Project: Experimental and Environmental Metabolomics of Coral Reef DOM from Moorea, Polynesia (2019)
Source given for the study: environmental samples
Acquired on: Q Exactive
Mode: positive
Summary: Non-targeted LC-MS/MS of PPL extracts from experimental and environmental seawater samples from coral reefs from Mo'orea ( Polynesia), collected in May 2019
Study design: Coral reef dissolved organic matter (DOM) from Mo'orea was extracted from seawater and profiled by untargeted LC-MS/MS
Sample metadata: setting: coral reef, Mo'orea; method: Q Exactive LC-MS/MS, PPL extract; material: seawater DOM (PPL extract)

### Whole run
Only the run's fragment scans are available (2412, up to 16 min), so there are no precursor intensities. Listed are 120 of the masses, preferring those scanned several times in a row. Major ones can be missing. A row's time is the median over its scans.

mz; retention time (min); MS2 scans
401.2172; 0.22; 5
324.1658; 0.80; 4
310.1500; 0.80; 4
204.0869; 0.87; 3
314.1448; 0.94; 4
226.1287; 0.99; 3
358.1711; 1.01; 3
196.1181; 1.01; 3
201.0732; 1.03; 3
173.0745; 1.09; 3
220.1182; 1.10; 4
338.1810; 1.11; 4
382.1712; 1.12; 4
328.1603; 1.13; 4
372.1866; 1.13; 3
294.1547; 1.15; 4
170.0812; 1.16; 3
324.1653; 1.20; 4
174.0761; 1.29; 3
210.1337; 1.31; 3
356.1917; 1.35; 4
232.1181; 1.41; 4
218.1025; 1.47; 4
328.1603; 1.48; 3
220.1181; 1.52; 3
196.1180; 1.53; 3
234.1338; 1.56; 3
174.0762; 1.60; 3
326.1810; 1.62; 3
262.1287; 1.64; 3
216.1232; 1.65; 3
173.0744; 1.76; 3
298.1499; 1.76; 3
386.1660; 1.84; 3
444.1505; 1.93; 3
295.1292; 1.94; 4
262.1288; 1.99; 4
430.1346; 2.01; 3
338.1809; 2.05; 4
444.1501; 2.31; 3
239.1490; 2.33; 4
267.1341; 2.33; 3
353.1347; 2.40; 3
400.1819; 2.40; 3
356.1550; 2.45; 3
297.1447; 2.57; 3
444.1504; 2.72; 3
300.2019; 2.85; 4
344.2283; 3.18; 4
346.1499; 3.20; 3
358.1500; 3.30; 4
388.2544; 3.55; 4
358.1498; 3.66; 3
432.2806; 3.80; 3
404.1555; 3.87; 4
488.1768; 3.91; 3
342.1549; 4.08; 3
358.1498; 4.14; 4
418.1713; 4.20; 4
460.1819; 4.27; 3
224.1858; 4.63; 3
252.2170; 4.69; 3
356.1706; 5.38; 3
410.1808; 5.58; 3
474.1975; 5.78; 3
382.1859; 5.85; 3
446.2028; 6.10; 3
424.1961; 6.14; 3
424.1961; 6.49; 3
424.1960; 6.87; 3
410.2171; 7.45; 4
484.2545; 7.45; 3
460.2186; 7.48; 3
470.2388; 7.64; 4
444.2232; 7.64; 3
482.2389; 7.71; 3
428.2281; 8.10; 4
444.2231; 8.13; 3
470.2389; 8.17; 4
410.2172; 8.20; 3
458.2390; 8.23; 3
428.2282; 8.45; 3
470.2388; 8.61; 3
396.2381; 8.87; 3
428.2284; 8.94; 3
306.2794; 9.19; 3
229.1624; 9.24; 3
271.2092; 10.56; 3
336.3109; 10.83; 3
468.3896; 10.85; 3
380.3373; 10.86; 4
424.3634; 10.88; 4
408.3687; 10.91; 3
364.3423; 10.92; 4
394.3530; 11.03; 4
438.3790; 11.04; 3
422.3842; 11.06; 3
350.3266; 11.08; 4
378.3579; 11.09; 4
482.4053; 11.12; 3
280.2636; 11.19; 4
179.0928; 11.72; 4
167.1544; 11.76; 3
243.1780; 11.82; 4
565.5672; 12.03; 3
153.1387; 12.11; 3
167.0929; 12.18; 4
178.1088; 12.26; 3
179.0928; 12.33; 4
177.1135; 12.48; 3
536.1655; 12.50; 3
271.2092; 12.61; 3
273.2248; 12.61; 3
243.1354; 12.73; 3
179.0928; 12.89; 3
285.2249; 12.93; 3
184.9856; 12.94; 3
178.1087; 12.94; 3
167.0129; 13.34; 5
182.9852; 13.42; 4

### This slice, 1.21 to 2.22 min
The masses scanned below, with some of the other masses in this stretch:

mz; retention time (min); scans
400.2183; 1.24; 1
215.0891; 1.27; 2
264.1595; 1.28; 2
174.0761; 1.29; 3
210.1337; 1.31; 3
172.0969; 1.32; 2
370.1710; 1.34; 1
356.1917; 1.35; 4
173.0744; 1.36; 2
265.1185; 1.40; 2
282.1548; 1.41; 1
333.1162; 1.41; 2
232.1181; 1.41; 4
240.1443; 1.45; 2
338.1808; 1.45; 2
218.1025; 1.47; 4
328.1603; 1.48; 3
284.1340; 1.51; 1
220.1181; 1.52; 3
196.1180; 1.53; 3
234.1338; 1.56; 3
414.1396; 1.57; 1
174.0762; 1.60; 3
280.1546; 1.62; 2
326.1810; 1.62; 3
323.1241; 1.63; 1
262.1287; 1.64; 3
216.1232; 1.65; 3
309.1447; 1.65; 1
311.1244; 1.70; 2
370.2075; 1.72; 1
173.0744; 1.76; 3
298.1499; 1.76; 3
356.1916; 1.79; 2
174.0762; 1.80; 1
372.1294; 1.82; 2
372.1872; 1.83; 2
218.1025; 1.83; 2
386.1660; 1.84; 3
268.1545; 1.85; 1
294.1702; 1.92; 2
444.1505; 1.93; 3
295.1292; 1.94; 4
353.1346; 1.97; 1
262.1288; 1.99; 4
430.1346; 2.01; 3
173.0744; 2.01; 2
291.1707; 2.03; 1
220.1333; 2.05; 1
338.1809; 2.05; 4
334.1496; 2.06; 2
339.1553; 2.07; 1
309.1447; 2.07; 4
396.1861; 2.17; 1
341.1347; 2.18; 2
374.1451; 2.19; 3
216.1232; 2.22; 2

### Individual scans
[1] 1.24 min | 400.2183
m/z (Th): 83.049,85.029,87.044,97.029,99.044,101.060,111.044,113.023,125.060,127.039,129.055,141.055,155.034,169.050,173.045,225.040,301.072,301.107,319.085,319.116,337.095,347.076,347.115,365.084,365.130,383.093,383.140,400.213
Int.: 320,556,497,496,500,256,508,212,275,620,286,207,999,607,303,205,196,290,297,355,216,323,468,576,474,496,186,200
Fragments with one fitting formula: 173.045 C7H9O5+, 169.050 C8H9O4+, 155.034 C7H7O4+, 141.055 C7H9O3+, 129.055 C6H9O3+, 127.039 C6H7O3+, 125.060 C7H9O2+, 113.023 C5H5O3+, 111.044 C6H7O2+, 101.060 C5H9O2+, 99.044 C5H7O2+, 97.029 C5H5O2+, 87.044 C4H7O2+, 85.029 C4H5O2+, 83.049 C5H7O+.

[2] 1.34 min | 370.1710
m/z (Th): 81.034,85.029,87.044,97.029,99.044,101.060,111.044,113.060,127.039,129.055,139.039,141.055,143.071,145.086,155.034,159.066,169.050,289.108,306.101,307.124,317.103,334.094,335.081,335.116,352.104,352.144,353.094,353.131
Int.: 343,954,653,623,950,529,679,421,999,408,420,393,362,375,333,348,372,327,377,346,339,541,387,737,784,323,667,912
Ion formula probably C14H28NO10+. Estimated probability 0.56.
Peak assignments:
- 169.050 C8H9O4+
- 159.066 C7H11O4+
- 155.034 C7H7O4+
- 145.086 C7H13O3+
- 143.071 C7H11O3+
- 141.055 C7H9O3+
- 139.039 C7H7O3+
- 129.055 C6H9O3+
- 127.039 C6H7O3+
- 113.060 C6H9O2+
- 111.044 C6H7O2+
- 101.060 C5H9O2+
- 99.044 C5H7O2+
- 97.029 C5H5O2+
- 87.044 C4H7O2+
- 85.029 C4H5O2+
- 81.034 C5H5O+

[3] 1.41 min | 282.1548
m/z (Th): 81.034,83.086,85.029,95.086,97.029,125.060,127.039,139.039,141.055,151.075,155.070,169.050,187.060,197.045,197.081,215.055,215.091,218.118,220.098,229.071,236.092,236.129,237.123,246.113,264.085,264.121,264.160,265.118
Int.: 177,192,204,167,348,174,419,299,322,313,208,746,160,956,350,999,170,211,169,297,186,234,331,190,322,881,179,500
Ion formula probably C11H24NO7+. Estimated probability 0.76.
Peak assignments:
- 215.091 C10H15O5+
- 197.081 C10H13O4+
- 187.060 C8H11O5+
- 169.050 C8H9O4+
- 155.070 C8H11O3+
- 151.075 C9H11O2+
- 141.055 C7H9O3+
- 139.039 C7H7O3+
- 127.039 C6H7O3+
- 125.060 C7H9O2+
- 97.029 C5H5O2+
- 95.086 C7H11+
- 85.029 C4H5O2+
- 83.086 C6H11+
- 81.034 C5H5O+

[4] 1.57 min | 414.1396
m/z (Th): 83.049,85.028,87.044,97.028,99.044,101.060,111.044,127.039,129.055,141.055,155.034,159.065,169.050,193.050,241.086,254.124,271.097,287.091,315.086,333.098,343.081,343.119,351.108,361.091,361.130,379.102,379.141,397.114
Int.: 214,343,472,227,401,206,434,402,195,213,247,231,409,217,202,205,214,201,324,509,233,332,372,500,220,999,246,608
C18H24NO10+; most likely C18H20O10 as [M+NH4]+. No structure assigned. Estimated probability 0.93.
Peak assignments:
- 397.114 C18H21O10+ (NH3 lost)
- 351.108 C17H19O8+ (CH5NO2 lost)
- 343.081 C18H15O7+
- 333.098 C17H17O7+
- 315.086 C17H15O6+
- 287.091 C16H15O5+
- 271.097 C16H15O4+
- 241.086 C15H13O3+
- 193.050 C10H9O4+
- 169.050 C8H9O4+
- 159.065 C7H11O4+
- 155.034 C7H7O4+
- 141.055 C7H9O3+
- 129.055 C6H9O3+
- 127.039 C6H7O3+
- 111.044 C6H7O2+
- 101.060 C5H9O2+
- 99.044 C5H7O2+
- 97.028 C5H5O2+
- 87.044 C4H7O2+
- 85.028 C4H5O2+
- 83.049 C5H7O+

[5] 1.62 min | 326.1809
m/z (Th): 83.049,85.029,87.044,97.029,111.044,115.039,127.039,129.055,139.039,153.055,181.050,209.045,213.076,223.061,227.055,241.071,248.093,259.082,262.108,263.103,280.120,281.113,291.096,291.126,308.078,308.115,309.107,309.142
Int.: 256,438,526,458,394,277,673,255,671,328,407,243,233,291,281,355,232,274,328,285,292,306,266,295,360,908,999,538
Ion formula probably C13H28NO8+. This spectrum alone may not be enough to confirm it.

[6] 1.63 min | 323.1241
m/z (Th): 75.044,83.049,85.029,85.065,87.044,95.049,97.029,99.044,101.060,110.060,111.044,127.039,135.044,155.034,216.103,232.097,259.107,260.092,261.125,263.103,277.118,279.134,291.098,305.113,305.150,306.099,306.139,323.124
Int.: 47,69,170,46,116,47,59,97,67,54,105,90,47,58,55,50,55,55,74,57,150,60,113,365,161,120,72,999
C15H19N2O6+; most likely C15H18N2O6 as [M+H]+. No structure assigned. Estimated probability 0.71.
Peak assignments:
- 323.124 C15H19N2O6+ precursor
- 305.113 C15H17N2O5+ (H2O lost)
- 291.098 C14H15N2O5+ (CH4O lost)
- 279.134 C14H19N2O4+ (CO2 lost)
- 277.118 C14H17N2O4+ (CH2O2 lost)
- 263.103 C13H15N2O4+ (C2H4O2 lost)
- 261.125 C14H17N2O3+ (CH2O3 lost)
- 260.092 C14H14NO4+ (CH5NO2 lost)
- 259.107 C14H15N2O3+ (CH2O2 + H2O lost)
- 232.097 C13H14NO3+ (C2H5NO3 lost)
- 216.103 C13H14NO2+
- 155.034 C7H7O4+
- 135.044 C8H7O2+
- 127.039 C6H7O3+
- 111.044 C6H7O2+
- 110.060 C6H8NO+
- 101.060 C5H9O2+
- 99.044 C5H7O2+
- 97.029 C5H5O2+
- 95.049 C6H7O+
- 87.044 C4H7O2+
- 85.065 C5H9O+
- 85.029 C4H5O2+
- 83.049 C5H7O+
- 75.044 C3H7O2+

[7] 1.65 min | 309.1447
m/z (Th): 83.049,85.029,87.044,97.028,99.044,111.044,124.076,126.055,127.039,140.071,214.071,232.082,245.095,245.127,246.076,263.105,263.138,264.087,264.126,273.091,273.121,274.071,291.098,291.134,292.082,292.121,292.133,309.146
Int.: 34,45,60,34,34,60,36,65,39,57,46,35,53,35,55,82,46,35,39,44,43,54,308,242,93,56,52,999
Ion formula C15H21N2O5+; adduct and structure open. This scan alone may not settle the call. Estimated probability 0.97.
Peak assignments:
- 309.146 C15H21N2O5+ precursor
- 291.134 C15H19N2O4+ (H2O lost)
- 264.087 C13H14NO5+ (C2H7N lost)
- 246.076 C13H12NO4+
- 214.071 C9H12NO5+ (C6H9N lost)
- 140.071 C7H10NO2+
- 127.039 C6H7O3+
- 126.055 C6H8NO2+
- 124.076 C7H10NO+
- 111.044 C6H7O2+
- 99.044 C5H7O2+
- 97.028 C5H5O2+
- 87.044 C4H7O2+
- 85.029 C4H5O2+
- 83.049 C5H7O+

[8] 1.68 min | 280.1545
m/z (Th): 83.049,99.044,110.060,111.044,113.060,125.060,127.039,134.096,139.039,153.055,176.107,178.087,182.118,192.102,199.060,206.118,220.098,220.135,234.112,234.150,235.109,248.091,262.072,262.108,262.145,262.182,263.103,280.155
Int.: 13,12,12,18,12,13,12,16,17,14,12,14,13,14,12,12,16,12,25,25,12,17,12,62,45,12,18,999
Ion formula probably C15H22NO4+. Estimated probability 0.85.
Peak assignments:
- 280.155 C15H22NO4+ precursor
- 234.150 C14H20NO2+ (CH2O2 lost)
- 220.098 C12H14NO3+ (C3H8O lost)
- 206.118 C12H16NO2+ (C3H6O2 lost)
- 192.102 C11H14NO2+ (C4H8O2 lost)
- 182.118 C10H16NO2+ (C5H6O2 lost)
- 178.087 C10H12NO2+
- 176.107 C11H14NO+
- 153.055 C8H9O3+
- 139.039 C7H7O3+
- 134.096 C9H12N+
- 127.039 C6H7O3+
- 125.060 C7H9O2+
- 113.060 C6H9O2+
- 111.044 C6H7O2+
- 110.060 C6H8NO+
- 99.044 C5H7O2+
- 83.049 C5H7O+

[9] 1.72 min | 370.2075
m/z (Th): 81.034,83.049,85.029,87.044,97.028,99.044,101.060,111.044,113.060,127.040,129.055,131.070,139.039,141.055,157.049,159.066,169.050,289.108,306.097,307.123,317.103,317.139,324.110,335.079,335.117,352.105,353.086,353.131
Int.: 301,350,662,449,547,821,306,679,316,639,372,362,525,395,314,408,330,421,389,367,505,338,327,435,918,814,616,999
Ion formula probably C15H32NO9+. This ion alone may not settle the call. Estimated probability 0.56.
Peak assignments:
- 169.050 C8H9O4+
- 159.066 C7H11O4+
- 157.049 C7H9O4+
- 141.055 C7H9O3+
- 139.039 C7H7O3+
- 131.070 C6H11O3+
- 129.055 C6H9O3+
- 127.040 C6H7O3+
- 113.060 C6H9O2+
- 111.044 C6H7O2+
- 101.060 C5H9O2+
- 99.044 C5H7O2+
- 97.028 C5H5O2+
- 87.044 C4H7O2+
- 85.029 C4H5O2+
- 83.049 C5H7O+
- 81.034 C5H5O+

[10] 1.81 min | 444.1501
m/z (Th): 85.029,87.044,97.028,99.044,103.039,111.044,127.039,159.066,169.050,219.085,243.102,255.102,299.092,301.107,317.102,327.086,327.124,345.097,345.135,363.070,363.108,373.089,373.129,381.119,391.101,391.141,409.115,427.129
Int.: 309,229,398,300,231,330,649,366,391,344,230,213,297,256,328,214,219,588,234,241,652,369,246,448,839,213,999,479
C19H26NO11+; most likely C19H22O11 as [M+NH4]+. No structure assigned. Estimated probability 0.92.
Peak assignments:
- 381.119 C18H21O9+ (CH5NO2 lost)
- 363.108 C18H19O8+
- 363.070 C17H15O9+
- 345.097 C18H17O7+
- 327.086 C18H15O6+
- 317.102 C17H17O6+
- 301.107 C17H17O5+
- 299.092 C17H15O5+
- 255.102 C16H15O3+
- 243.102 C15H15O3+
- 169.050 C8H9O4+
- 159.066 C7H11O4+
- 127.039 C6H7O3+
- 111.044 C6H7O2+
- 103.039 C4H7O3+
- 99.044 C5H7O2+
- 97.028 C5H5O2+
- 87.044 C4H7O2+
- 85.029 C4H5O2+

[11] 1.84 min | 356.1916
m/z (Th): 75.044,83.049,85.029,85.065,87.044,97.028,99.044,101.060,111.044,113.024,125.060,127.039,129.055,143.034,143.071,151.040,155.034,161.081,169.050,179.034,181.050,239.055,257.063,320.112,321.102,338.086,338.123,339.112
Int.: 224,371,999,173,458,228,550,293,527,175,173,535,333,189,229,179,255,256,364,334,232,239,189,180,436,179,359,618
C14H30NO9+; most likely C14H26O9 as [M+NH4]+. No structure assigned. Estimated probability 0.89.
Peak assignments:
- 181.050 C9H9O4+
- 179.034 C9H7O4+
- 169.050 C8H9O4+
- 161.081 C7H13O4+
- 155.034 C7H7O4+
- 151.040 C8H7O3+
- 143.071 C7H11O3+
- 143.034 C6H7O4+
- 129.055 C6H9O3+
- 127.039 C6H7O3+
- 125.060 C7H9O2+
- 113.024 C5H5O3+
- 111.044 C6H7O2+
- 101.060 C5H9O2+
- 99.044 C5H7O2+
- 97.028 C5H5O2+
- 87.044 C4H7O2+
- 85.065 C5H9O+
- 85.029 C4H5O2+
- 83.049 C5H7O+
- 75.044 C3H7O2+

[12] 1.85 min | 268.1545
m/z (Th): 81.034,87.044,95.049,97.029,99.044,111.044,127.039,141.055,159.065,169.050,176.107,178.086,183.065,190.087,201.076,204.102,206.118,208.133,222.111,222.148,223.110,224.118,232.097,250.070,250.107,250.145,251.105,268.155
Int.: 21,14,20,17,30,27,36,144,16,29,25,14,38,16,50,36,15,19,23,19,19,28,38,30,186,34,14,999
C14H22NO4+; most likely C14H21NO4 as [M+H]+. No structure assigned. Estimated probability 0.79.
Peak assignments:
- 268.155 C14H22NO4+ precursor
- 250.145 C14H20NO3+ (H2O lost)
- 208.133 C12H18NO2+ (C2H4O2 lost)
- 206.118 C12H16NO2+ (C2H6O2 lost)
- 204.102 C12H14NO2+
- 190.087 C11H12NO2+
- 183.065 C9H11O4+ (C5H11N lost)
- 178.086 C10H12NO2+ (C4H10O2 lost)
- 176.107 C11H14NO+ (C3H8O3 lost)
- 169.050 C8H9O4+ (C6H13N lost)
- 159.065 C7H11O4+
- 141.055 C7H9O3+
- 127.039 C6H7O3+
- 111.044 C6H7O2+
- 99.044 C5H7O2+
- 97.029 C5H5O2+
- 95.049 C6H7O+
- 87.044 C4H7O2+
- 81.034 C5H5O+

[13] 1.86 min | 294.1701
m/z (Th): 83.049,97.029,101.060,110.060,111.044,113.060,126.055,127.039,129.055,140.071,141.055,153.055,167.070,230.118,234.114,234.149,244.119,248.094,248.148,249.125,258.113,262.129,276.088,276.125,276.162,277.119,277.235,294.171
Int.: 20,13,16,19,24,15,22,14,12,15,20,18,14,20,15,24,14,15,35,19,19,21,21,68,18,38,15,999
Ion formula probably C16H24NO4+. Estimated probability 0.61.
Peak assignments:
- 294.171 C16H24NO4+ precursor
- 234.149 C14H20NO2+ (C2H4O2 lost)
- 230.118 C14H16NO2+
- 167.070 C9H11O3+
- 153.055 C8H9O3+
- 141.055 C7H9O3+
- 140.071 C7H10NO2+
- 129.055 C6H9O3+
- 127.039 C6H7O3+
- 126.055 C6H8NO2+
- 113.060 C6H9O2+
- 111.044 C6H7O2+
- 110.060 C6H8NO+
- 101.060 C5H9O2+
- 97.029 C5H5O2+
- 83.049 C5H7O+

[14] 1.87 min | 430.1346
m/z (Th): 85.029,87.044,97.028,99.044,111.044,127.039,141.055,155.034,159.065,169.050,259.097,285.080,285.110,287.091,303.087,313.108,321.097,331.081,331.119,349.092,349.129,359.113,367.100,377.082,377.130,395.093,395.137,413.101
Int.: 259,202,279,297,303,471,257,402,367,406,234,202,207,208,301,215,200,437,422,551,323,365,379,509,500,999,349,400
C18H24NO11+; most likely C18H20O11 as [M+NH4]+. No structure assigned. Estimated probability 0.97.
Peak assignments:
- 349.092 C17H17O8+
- 331.081 C17H15O7+
- 321.097 C16H17O7+
- 303.087 C16H15O6+
- 287.091 C16H15O5+
- 259.097 C15H15O4+
- 169.050 C8H9O4+
- 159.065 C7H11O4+
- 155.034 C7H7O4+
- 141.055 C7H9O3+
- 127.039 C6H7O3+
- 111.044 C6H7O2+
- 99.044 C5H7O2+
- 97.028 C5H5O2+
- 87.044 C4H7O2+
- 85.029 C4H5O2+

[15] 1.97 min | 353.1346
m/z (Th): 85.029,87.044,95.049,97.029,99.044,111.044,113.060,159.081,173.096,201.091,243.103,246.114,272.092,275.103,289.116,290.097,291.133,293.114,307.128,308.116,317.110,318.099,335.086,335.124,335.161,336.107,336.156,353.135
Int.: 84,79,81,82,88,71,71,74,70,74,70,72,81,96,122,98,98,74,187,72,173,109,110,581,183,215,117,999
Ion formula C16H21N2O7+; adduct and structure open. This scan alone may not settle the call. Estimated probability 0.93.
Peak assignments:
- 353.135 C16H21N2O7+ precursor
- 335.124 C16H19N2O6+ (H2O lost)
- 293.114 C14H17N2O5+ (C2H4O2 lost)
- 289.116 C12H19NO7+•
- 275.103 C14H15N2O4+ (C2H6O3 lost)
- 272.092 C15H14NO4+
- 201.091 C13H13O2+
- 173.096 C12H13O+
- 159.081 C11H11O+
- 113.060 C6H9O2+
- 111.044 C6H7O2+
- 99.044 C5H7O2+
- 97.029 C5H5O2+
- 95.049 C6H7O+
- 87.044 C4H7O2+
- 85.029 C4H5O2+

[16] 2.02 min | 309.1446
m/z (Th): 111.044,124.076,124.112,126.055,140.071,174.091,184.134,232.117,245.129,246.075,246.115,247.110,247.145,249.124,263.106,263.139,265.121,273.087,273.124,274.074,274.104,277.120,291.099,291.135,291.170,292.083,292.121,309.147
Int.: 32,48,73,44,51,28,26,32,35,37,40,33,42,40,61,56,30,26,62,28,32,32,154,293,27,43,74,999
Losses from the precursor: H2O to 291.135, 2 H2O to 273.124, CH2O2 to 263.139, C2H4O2 to 249.124. Fragments with one fitting formula: 140.071 C7H10NO2+, 126.055 C6H8NO2+, 124.112 C8H14N+, 124.076 C7H10NO+, 111.044 C6H7O2+.

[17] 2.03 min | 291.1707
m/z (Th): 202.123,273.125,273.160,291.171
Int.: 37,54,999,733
[M+H]+ of C16H22N2O3; a weak lead is Procaterol, CCC(NC(C)C)C(O)c1ccc(O)c2nc(O)ccc12 or something close to it. Estimated probability 0.61.
Chance of each structure for C16H22N2O3 [M+H]+:
- Procaterol, CCC(NC(C)C)C(O)c1ccc(O)c2nc(O)ccc12, p=0.38
- CC1CC23NC4CCN2C(=O)CCC32C(CC(=O)C42)C1O (in silico), p=0.03
- not listed, p=0.59
Peak assignments:
- 291.171 C16H23N2O3+ precursor
- 273.160 C16H21N2O2+ (H2O lost)

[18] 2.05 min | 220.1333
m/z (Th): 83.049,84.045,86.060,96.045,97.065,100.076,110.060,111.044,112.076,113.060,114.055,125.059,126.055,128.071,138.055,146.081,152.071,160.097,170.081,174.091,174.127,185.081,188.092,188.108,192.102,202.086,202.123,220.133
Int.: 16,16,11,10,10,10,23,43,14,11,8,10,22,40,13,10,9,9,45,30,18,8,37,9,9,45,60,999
C13H18NO2+; most likely C13H17NO2 as [M+H]+. No structure assigned. Estimated probability 0.78.
Peak assignments:
- 220.133 C13H18NO2+ precursor
- 202.123 C13H16NO+ (H2O lost)
- 192.102 C11H14NO2+ (C2H4 lost)
- 188.108 C12H14NO+ (CH4O lost)
- 174.127 C12H16N+ (CH2O2 lost)
- 174.091 C11H12NO+ (C2H6O lost)
- 152.071 C8H10NO2+ (C5H8 lost)
- 138.055 C7H8NO2+ (C6H10 lost)
- 128.071 C6H10NO2+ (C7H8 lost)
- 126.055 C6H8NO2+ (C7H10 lost)
- 125.059 C7H9O2+ (C6H9N lost)
- 114.055 C5H8NO2+
- 113.060 C6H9O2+
- 112.076 C6H10NO+
- 111.044 C6H7O2+
- 110.060 C6H8NO+
- 100.076 C5H10NO+
- 97.065 C6H9O+
- 96.045 C5H6NO+
- 86.060 C4H8NO+
- 84.045 C4H6NO+
- 83.049 C5H7O+

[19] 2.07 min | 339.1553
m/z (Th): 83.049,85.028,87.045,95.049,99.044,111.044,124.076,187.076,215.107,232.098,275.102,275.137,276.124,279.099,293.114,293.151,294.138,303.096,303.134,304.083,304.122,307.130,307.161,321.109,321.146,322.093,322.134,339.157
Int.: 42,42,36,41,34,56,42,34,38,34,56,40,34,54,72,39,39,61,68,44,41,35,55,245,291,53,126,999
Losses from the precursor: H2O to 321.146, CH4O to 307.130, 2 H2O to 303.134, C2H6O to 293.114. Fragments with one fitting formula: 124.076 C7H10NO+, 111.044 C6H7O2+, 99.044 C5H7O2+, 95.049 C6H7O+, 87.045 C4H7O2+, 85.028 C4H5O2+, 83.049 C5H7O+.

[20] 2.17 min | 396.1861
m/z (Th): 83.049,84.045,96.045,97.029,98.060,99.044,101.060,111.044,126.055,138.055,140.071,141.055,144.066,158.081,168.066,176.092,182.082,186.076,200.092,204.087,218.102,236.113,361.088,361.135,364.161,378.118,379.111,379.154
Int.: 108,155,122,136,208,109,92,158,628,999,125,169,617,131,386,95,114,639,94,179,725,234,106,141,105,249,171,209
[M+H]+ of C16H29NO10; a weak lead is COC1OC(C)C(OC2OC(CO)C(O)C(OC)C2NC(C)=O)C(O)C1O or something close to it. Estimated probability 0.50.
Peak assignments:
- 364.161 C15H26NO9+ (CH4O lost)
- 236.113 C9H18NO6+
- 218.102 C9H16NO5+
- 204.087 C8H14NO5+
- 200.092 C9H14NO4+
- 186.076 C8H12NO4+
- 182.082 C9H12NO3+
- 176.092 C7H14NO4+
- 168.066 C8H10NO3+
- 158.081 C7H12NO3+
- 144.066 C6H10NO3+
- 141.055 C7H9O3+
- 140.071 C7H10NO2+
- 138.055 C7H8NO2+
- 126.055 C6H8NO2+
- 111.044 C6H7O2+
- 101.060 C5H9O2+
- 99.044 C5H7O2+
- 98.060 C5H8NO+
- 97.029 C5H5O2+
- 96.045 C5H6NO+
- 84.045 C4H6NO+
- 83.049 C5H7O+

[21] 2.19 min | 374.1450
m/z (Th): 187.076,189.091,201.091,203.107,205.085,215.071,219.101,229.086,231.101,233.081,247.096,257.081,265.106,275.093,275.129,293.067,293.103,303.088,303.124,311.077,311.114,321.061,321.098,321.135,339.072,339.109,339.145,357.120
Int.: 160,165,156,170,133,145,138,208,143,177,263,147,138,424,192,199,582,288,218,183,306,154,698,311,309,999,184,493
C16H24NO9+; most likely C16H20O9 as [M+NH4]+. No structure assigned.

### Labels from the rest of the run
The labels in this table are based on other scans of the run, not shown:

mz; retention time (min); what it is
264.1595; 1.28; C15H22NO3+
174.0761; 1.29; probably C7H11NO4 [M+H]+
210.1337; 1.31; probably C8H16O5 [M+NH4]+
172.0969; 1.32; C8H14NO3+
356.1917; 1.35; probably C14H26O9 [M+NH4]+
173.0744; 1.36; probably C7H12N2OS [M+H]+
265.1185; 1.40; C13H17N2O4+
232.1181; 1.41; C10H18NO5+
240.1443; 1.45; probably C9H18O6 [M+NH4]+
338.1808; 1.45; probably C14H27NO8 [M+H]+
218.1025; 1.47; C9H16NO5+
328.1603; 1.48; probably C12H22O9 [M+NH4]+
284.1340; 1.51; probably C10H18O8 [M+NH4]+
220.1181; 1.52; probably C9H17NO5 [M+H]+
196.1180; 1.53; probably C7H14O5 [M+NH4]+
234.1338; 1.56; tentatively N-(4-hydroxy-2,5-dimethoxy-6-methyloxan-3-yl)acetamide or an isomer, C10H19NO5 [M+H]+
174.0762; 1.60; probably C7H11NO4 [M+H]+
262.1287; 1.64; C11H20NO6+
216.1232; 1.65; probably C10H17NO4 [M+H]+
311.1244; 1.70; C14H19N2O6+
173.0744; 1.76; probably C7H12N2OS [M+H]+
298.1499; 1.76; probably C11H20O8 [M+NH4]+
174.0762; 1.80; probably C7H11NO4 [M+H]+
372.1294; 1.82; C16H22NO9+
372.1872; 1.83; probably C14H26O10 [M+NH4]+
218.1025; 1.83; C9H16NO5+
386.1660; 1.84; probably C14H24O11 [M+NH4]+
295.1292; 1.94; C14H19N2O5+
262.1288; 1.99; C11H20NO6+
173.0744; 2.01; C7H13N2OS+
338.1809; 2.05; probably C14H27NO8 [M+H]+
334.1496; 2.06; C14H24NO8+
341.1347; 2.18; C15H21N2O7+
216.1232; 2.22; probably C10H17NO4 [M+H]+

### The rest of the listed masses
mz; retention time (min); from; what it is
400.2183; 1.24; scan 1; unknown
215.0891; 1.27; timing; probably [M+Na]+ of the molecule that gives 210.1337 (C8H16O5)
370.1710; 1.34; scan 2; tentatively C14H28NO10+
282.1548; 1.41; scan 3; tentatively C11H24NO7+
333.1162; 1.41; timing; probably [M+Na]+ of the molecule that gives 328.1603 (C12H22O9)
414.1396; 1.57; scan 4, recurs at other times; probably C18H20O10 [M+NH4]+ (perhaps background, or a peak's tail)
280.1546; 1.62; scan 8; tentatively C15H22NO4+
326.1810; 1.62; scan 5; tentatively C13H28NO8+
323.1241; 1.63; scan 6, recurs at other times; probably C15H18N2O6 [M+H]+ (perhaps background, or a peak's tail)
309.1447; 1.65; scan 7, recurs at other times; probably C15H21N2O5+ (perhaps background, or a peak's tail)
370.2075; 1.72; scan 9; tentatively C15H32NO9+
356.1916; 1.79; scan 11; probably C14H26O9 [M+NH4]+
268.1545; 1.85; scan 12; probably C14H21NO4 [M+H]+
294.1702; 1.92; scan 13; tentatively C16H24NO4+
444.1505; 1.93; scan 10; probably C19H22O11 [M+NH4]+
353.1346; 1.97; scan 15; probably C16H21N2O7+
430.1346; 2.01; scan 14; probably C18H20O11 [M+NH4]+
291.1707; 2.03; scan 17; tentatively Procaterol or an isomer, C16H22N2O3 [M+H]+
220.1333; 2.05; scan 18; probably C13H17NO2 [M+H]+
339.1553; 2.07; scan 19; unknown
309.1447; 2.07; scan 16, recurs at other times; unknown (perhaps background, or a peak's tail)
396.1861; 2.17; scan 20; tentatively COC1OC(C)C(OC2OC(CO)C(O)C(OC)C2NC(C)=O)C(O)C1O or an isomer, C16H29NO10 [M+H]+
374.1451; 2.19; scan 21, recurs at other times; probably C16H20O9 [M+NH4]+ (perhaps background, or a peak's tail)

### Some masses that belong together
- At 1.31 min, 2 masses probably come from one molecule, C8H16O5: 210.1337 [M+NH4]+ and 215.0891 [M+Na]+.
- At 1.48 min, 2 masses probably come from one molecule, C12H22O9: 328.1603 [M+NH4]+ and 333.1162 [M+Na]+.